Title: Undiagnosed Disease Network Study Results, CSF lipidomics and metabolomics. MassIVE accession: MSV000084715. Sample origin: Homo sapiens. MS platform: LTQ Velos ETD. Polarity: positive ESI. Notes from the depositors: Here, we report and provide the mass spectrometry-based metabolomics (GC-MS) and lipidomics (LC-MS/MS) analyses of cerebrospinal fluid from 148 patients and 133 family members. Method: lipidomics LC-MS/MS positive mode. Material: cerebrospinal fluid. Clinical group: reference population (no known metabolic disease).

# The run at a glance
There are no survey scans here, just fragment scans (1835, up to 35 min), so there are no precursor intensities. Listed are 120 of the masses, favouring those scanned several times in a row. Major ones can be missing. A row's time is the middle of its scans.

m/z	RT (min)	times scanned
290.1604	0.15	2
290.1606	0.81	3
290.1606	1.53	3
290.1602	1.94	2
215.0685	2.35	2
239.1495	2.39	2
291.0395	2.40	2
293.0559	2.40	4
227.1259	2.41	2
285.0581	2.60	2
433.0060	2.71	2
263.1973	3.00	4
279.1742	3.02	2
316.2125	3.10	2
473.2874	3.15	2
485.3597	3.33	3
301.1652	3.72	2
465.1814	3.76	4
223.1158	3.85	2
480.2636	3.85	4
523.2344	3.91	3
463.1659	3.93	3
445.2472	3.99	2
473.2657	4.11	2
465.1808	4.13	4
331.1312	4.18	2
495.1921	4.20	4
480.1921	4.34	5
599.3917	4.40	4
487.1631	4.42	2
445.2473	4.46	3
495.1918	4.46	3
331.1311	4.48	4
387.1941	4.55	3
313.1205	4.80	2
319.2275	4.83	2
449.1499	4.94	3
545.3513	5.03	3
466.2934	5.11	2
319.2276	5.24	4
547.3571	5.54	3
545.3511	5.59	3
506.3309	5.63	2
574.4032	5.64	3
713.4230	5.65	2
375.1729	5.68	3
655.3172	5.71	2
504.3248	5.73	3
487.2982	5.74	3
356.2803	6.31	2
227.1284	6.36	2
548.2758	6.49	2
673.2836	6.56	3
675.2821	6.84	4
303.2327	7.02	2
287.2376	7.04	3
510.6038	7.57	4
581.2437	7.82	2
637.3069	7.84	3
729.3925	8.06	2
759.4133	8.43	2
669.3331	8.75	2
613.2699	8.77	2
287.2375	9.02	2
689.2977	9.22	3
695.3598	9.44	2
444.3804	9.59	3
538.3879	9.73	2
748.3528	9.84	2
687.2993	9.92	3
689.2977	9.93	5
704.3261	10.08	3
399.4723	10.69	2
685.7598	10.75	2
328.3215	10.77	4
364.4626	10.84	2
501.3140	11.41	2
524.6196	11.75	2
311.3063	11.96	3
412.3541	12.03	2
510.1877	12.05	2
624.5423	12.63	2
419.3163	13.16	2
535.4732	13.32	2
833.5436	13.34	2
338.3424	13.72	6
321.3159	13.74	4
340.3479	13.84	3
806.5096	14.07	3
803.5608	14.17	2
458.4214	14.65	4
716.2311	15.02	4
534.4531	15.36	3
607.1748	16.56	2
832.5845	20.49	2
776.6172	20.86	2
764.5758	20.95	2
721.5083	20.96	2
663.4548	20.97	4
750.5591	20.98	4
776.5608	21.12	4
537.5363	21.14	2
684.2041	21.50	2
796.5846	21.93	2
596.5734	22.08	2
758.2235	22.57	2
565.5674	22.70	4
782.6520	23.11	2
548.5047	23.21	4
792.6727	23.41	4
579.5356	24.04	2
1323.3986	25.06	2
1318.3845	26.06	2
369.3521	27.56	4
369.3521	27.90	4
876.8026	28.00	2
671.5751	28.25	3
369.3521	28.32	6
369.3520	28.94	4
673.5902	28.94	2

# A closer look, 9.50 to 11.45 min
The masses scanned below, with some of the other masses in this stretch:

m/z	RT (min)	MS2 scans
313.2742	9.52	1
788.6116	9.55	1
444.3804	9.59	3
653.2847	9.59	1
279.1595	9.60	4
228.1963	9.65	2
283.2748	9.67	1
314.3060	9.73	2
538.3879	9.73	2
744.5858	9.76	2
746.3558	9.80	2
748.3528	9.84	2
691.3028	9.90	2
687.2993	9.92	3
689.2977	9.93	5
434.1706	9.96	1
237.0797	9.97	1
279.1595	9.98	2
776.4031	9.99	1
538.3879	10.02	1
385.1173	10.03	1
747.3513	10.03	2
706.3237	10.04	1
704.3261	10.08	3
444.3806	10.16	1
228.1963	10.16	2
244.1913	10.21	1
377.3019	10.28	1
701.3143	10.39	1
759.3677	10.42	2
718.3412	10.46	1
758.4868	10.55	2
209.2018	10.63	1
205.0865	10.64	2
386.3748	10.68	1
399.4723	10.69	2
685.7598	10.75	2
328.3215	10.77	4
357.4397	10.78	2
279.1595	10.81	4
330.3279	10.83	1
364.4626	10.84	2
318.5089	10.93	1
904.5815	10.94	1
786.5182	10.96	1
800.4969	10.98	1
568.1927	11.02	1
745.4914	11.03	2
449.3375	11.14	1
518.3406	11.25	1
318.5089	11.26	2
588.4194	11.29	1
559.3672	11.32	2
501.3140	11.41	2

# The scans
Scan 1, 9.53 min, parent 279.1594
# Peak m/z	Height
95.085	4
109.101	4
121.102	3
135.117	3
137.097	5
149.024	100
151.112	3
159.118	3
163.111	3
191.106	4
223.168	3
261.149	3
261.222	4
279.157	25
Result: Tentatively Dibutyl phthalate, CCCCOC(=O)c1ccccc1C(=O)OCCCC or a related isomer (C16H22O4, [M+H]+). Confidence 0.50. Likely class: Benzene and substituted derivatives.
Peaks:
279.157 = precursor
191.106 = C12H15O2+
149.024 = C8H5O3+
137.097 = C9H13O+
109.101 = C8H13+
95.085 = C7H11+

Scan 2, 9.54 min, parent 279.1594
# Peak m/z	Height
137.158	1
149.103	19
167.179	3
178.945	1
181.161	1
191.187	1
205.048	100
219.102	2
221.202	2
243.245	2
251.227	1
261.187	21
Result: The ion is C16H23O4+. A better scan would help confirm this. Some main peaks are unassigned, so the spectrum may be mixed.

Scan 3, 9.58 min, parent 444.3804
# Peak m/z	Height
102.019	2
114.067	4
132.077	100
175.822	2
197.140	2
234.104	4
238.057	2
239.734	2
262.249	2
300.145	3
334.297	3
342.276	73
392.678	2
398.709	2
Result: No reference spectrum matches. Candidate ion formulas, none certain: C24H50N3O4+, score 0.60. If right, neutral C24H49N3O4, [M+H]+. If C24H50N3O4+: fragment formulas: 342.276 C18H36N3O3+, 132.077 C4H10N3O2+.

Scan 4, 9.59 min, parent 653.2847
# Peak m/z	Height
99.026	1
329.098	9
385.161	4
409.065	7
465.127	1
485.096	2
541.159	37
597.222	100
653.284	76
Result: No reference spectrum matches. Candidate ion formulas, none certain: C36H40F3N2O6+, score 0.32. Neutral losses: C4H8 to 597.222.

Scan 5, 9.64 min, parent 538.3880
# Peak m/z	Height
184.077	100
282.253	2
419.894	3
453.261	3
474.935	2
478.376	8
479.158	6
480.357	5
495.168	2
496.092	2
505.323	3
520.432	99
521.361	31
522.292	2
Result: Ion formula probably C27H57NO7P+. Confidence 0.68. Likely class: Glycerophospholipids.
Peaks:
521.361 = C27H54O7P+
184.077 = C12H10NO+

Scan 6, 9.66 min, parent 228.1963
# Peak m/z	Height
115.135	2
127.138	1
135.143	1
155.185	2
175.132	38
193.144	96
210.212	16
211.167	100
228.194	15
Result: The ion is C13H26NO2+. A better scan would help confirm this.

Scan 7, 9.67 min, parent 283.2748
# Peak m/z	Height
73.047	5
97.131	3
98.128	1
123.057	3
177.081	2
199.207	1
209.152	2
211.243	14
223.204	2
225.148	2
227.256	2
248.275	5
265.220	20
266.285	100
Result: Ion formula probably C17H35N2O+. A better scan would help confirm this.

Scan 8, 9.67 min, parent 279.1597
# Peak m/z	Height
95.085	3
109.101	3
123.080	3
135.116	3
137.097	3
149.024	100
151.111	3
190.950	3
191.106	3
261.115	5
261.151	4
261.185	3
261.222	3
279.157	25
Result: C16H23O4+; most likely C16H22O4 as [M+H]+. No structure assigned. Confidence 0.96. Likely class: Benzene and substituted derivatives.
Peaks:
279.157 = precursor
149.024 = C8H5O3+

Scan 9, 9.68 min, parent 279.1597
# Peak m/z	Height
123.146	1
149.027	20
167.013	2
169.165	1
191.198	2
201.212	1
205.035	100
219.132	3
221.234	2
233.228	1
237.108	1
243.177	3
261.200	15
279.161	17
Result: The ion is C16H23O4+. A better scan would help confirm this. Some main peaks are unassigned, so the spectrum may be mixed.

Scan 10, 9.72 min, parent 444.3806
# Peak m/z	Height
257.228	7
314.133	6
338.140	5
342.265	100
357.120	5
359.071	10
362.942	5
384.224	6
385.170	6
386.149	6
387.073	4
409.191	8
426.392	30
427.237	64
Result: Ion formula probably C24H50N3O4+. A better scan would help confirm this.

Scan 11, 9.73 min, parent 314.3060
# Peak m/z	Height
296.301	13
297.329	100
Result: The ion is C19H40NO2+. Some main peaks are unassigned, so the spectrum may be mixed.

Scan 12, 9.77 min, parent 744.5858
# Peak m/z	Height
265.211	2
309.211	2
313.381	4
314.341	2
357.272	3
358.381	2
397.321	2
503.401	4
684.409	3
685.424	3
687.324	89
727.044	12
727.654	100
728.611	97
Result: The ion is C38H82NO12+. A better scan would help confirm this. Some main peaks are unassigned, so the spectrum may be mixed.

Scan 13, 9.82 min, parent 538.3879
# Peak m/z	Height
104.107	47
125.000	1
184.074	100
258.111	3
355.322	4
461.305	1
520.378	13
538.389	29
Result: LPC 19:0, C27H56NO7P, [M+H]+; lysophosphatidylcholine by its class-specific fragments.
Peaks:
538.389 = precursor
520.378 = C27H55NO6P+
184.074 = C5H15NO4P+
104.107 = C5H14NO+

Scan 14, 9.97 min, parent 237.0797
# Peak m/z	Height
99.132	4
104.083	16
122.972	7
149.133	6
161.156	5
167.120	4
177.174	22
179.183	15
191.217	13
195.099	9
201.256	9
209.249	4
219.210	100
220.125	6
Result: Ion formula probably C12H14ClN2O+. A better scan would help confirm this.

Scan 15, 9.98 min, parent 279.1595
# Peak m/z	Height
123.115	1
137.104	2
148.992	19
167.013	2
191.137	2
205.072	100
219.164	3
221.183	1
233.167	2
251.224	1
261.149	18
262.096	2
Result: The ion is C16H23O4+. A better scan would help confirm this. Some main peaks are unassigned, so the spectrum may be mixed.

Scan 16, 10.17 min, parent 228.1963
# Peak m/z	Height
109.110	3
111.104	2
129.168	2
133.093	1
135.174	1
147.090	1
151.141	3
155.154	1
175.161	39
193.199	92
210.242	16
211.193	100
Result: Ion formula probably C13H26NO2+. A better scan would help confirm this. Some main peaks are unassigned, so the spectrum may be mixed.

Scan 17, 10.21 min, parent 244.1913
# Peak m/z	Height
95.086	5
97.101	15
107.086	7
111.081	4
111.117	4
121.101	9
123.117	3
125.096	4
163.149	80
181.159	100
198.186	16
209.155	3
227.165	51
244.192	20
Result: The ion is C13H26NO3+. Confidence 1.00.
Peaks:
244.192 = precursor
227.165 = C13H23O3+
198.186 = C12H24NO+
181.159 = C12H21O+
163.149 = C12H19+
121.101 = C9H13+
107.086 = C8H11+
97.101 = C7H13+
95.086 = C7H11+

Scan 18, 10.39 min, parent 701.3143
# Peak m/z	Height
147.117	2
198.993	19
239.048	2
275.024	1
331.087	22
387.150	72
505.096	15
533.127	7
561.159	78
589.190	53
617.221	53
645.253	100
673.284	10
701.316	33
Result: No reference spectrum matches. Candidate ion formulas, none certain: C30H54O16P+, score 0.16. Neutral losses: C2H4 to 673.284, C4H8 to 645.253.

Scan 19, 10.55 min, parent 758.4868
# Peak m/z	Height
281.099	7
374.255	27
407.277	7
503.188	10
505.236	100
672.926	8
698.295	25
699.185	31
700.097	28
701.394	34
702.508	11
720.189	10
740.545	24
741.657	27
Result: Ion formula probably C44H64N5O6+. This ion alone may not settle the call.

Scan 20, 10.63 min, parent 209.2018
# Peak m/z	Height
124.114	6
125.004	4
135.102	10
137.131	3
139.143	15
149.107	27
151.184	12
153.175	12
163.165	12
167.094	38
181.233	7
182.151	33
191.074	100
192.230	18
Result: Likely siloxane background ion. A better scan would help confirm this. Confidence 0.93.

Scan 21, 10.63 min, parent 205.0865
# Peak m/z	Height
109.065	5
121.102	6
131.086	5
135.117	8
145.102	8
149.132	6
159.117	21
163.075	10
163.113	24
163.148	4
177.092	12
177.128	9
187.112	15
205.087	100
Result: Ion formula probably C12H13O3+. A better scan would help confirm this.

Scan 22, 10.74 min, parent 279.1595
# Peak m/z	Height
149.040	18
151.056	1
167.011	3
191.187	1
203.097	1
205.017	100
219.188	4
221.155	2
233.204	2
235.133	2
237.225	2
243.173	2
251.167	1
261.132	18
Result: The ion is C16H23O4+. A better scan would help confirm this. Some main peaks are unassigned, so the spectrum may be mixed.

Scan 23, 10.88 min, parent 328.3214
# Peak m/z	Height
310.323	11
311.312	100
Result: The ion is C20H42NO2+. A better scan would help confirm this. Some main peaks are unassigned, so the spectrum may be mixed.

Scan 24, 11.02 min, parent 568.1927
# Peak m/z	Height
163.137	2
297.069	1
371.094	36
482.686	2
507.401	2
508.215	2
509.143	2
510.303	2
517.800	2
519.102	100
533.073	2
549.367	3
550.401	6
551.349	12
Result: Likely siloxane background ion. A better scan would help confirm this. Confidence 0.93.

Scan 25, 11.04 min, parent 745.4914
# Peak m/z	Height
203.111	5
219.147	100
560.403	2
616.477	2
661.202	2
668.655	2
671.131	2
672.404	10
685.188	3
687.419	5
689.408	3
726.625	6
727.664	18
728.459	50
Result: C44H65N4O6+; most likely C44H61N3O6 as [M+NH4]+. No structure assigned. This ion alone may not settle the call. Confidence 0.71.
Peaks:
728.459 = C44H62N3O6+
687.419 = C40H55N4O6+
672.404 = C40H54N3O6+

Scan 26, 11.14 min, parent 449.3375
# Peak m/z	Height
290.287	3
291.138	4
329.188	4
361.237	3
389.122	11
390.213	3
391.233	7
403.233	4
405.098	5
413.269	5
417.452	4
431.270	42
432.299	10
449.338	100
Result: Ion formula probably C26H45N2O4+. A better scan would help confirm this.

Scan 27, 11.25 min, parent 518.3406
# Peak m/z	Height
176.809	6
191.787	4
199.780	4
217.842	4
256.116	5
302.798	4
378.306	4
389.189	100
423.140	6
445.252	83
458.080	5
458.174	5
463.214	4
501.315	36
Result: Ion formula probably C30H49NO4P+. This ion alone may not settle the call. Confidence 0.68.
Peaks:
501.315 = C30H46O4P+
445.252 = C26H38O4P+
389.189 = C22H30O4P+

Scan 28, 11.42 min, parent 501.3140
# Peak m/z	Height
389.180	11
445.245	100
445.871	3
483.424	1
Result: Ion formula probably C30H46O4P+. A better scan would help confirm this. Some main peaks are unassigned, so the spectrum may be mixed.

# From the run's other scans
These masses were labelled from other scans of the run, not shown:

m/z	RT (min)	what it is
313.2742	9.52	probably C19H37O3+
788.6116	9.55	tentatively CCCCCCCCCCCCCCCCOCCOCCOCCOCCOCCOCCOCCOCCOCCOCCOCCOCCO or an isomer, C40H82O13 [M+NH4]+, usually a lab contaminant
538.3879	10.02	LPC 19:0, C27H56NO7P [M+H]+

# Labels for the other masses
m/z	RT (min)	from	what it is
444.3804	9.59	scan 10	tentatively C24H50N3O4+
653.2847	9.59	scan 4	unassigned
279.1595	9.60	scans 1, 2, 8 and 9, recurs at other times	tentatively Dibutyl phthalate or an isomer, C16H22O4 [M+H]+, usually a lab contaminant (perhaps background, or a peak's tail)
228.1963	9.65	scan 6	probably C13H26NO2+
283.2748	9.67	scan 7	tentatively C17H35N2O+
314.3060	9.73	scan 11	probably C19H40NO2+ (the spectrum may be mixed)
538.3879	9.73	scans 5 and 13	LPC 19:0, C27H56NO7P [M+H]+
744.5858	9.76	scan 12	probably C38H82NO12+ (the spectrum may be mixed)
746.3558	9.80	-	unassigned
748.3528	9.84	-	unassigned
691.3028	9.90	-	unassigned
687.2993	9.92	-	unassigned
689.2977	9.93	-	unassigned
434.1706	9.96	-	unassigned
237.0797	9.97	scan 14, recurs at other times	tentatively C12H14ClN2O+ (perhaps background, or a peak's tail)
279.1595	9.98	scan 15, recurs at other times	probably C16H23O4+ (the spectrum may be mixed) (perhaps background, or a peak's tail)
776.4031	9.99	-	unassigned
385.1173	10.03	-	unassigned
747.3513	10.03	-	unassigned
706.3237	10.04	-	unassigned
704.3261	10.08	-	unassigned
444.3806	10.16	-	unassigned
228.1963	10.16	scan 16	tentatively C13H26NO2+ (the spectrum may be mixed)
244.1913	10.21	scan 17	C13H26NO3+
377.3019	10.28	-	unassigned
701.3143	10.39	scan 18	unassigned
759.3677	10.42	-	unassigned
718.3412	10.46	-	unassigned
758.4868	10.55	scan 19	tentatively C44H64N5O6+
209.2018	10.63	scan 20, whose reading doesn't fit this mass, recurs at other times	unassigned (perhaps background, or a peak's tail)
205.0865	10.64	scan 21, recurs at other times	tentatively C12H13O3+ (perhaps background, or a peak's tail)
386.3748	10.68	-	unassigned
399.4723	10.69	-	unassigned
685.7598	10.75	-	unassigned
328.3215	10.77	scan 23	probably C20H42NO2+ (the spectrum may be mixed)
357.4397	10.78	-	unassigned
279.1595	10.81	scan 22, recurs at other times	probably C16H23O4+ (the spectrum may be mixed) (perhaps background, or a peak's tail)
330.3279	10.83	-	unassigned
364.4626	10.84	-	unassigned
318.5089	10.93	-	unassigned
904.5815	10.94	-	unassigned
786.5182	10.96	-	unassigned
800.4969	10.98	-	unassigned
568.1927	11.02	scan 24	probably a siloxane background ion
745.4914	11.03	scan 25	probably C44H61N3O6 [M+NH4]+
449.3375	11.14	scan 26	tentatively C26H45N2O4+
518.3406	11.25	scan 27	tentatively C30H49NO4P+
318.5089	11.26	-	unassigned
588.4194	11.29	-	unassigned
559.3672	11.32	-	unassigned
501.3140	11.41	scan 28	tentatively C30H46O4P+ (the spectrum may be mixed)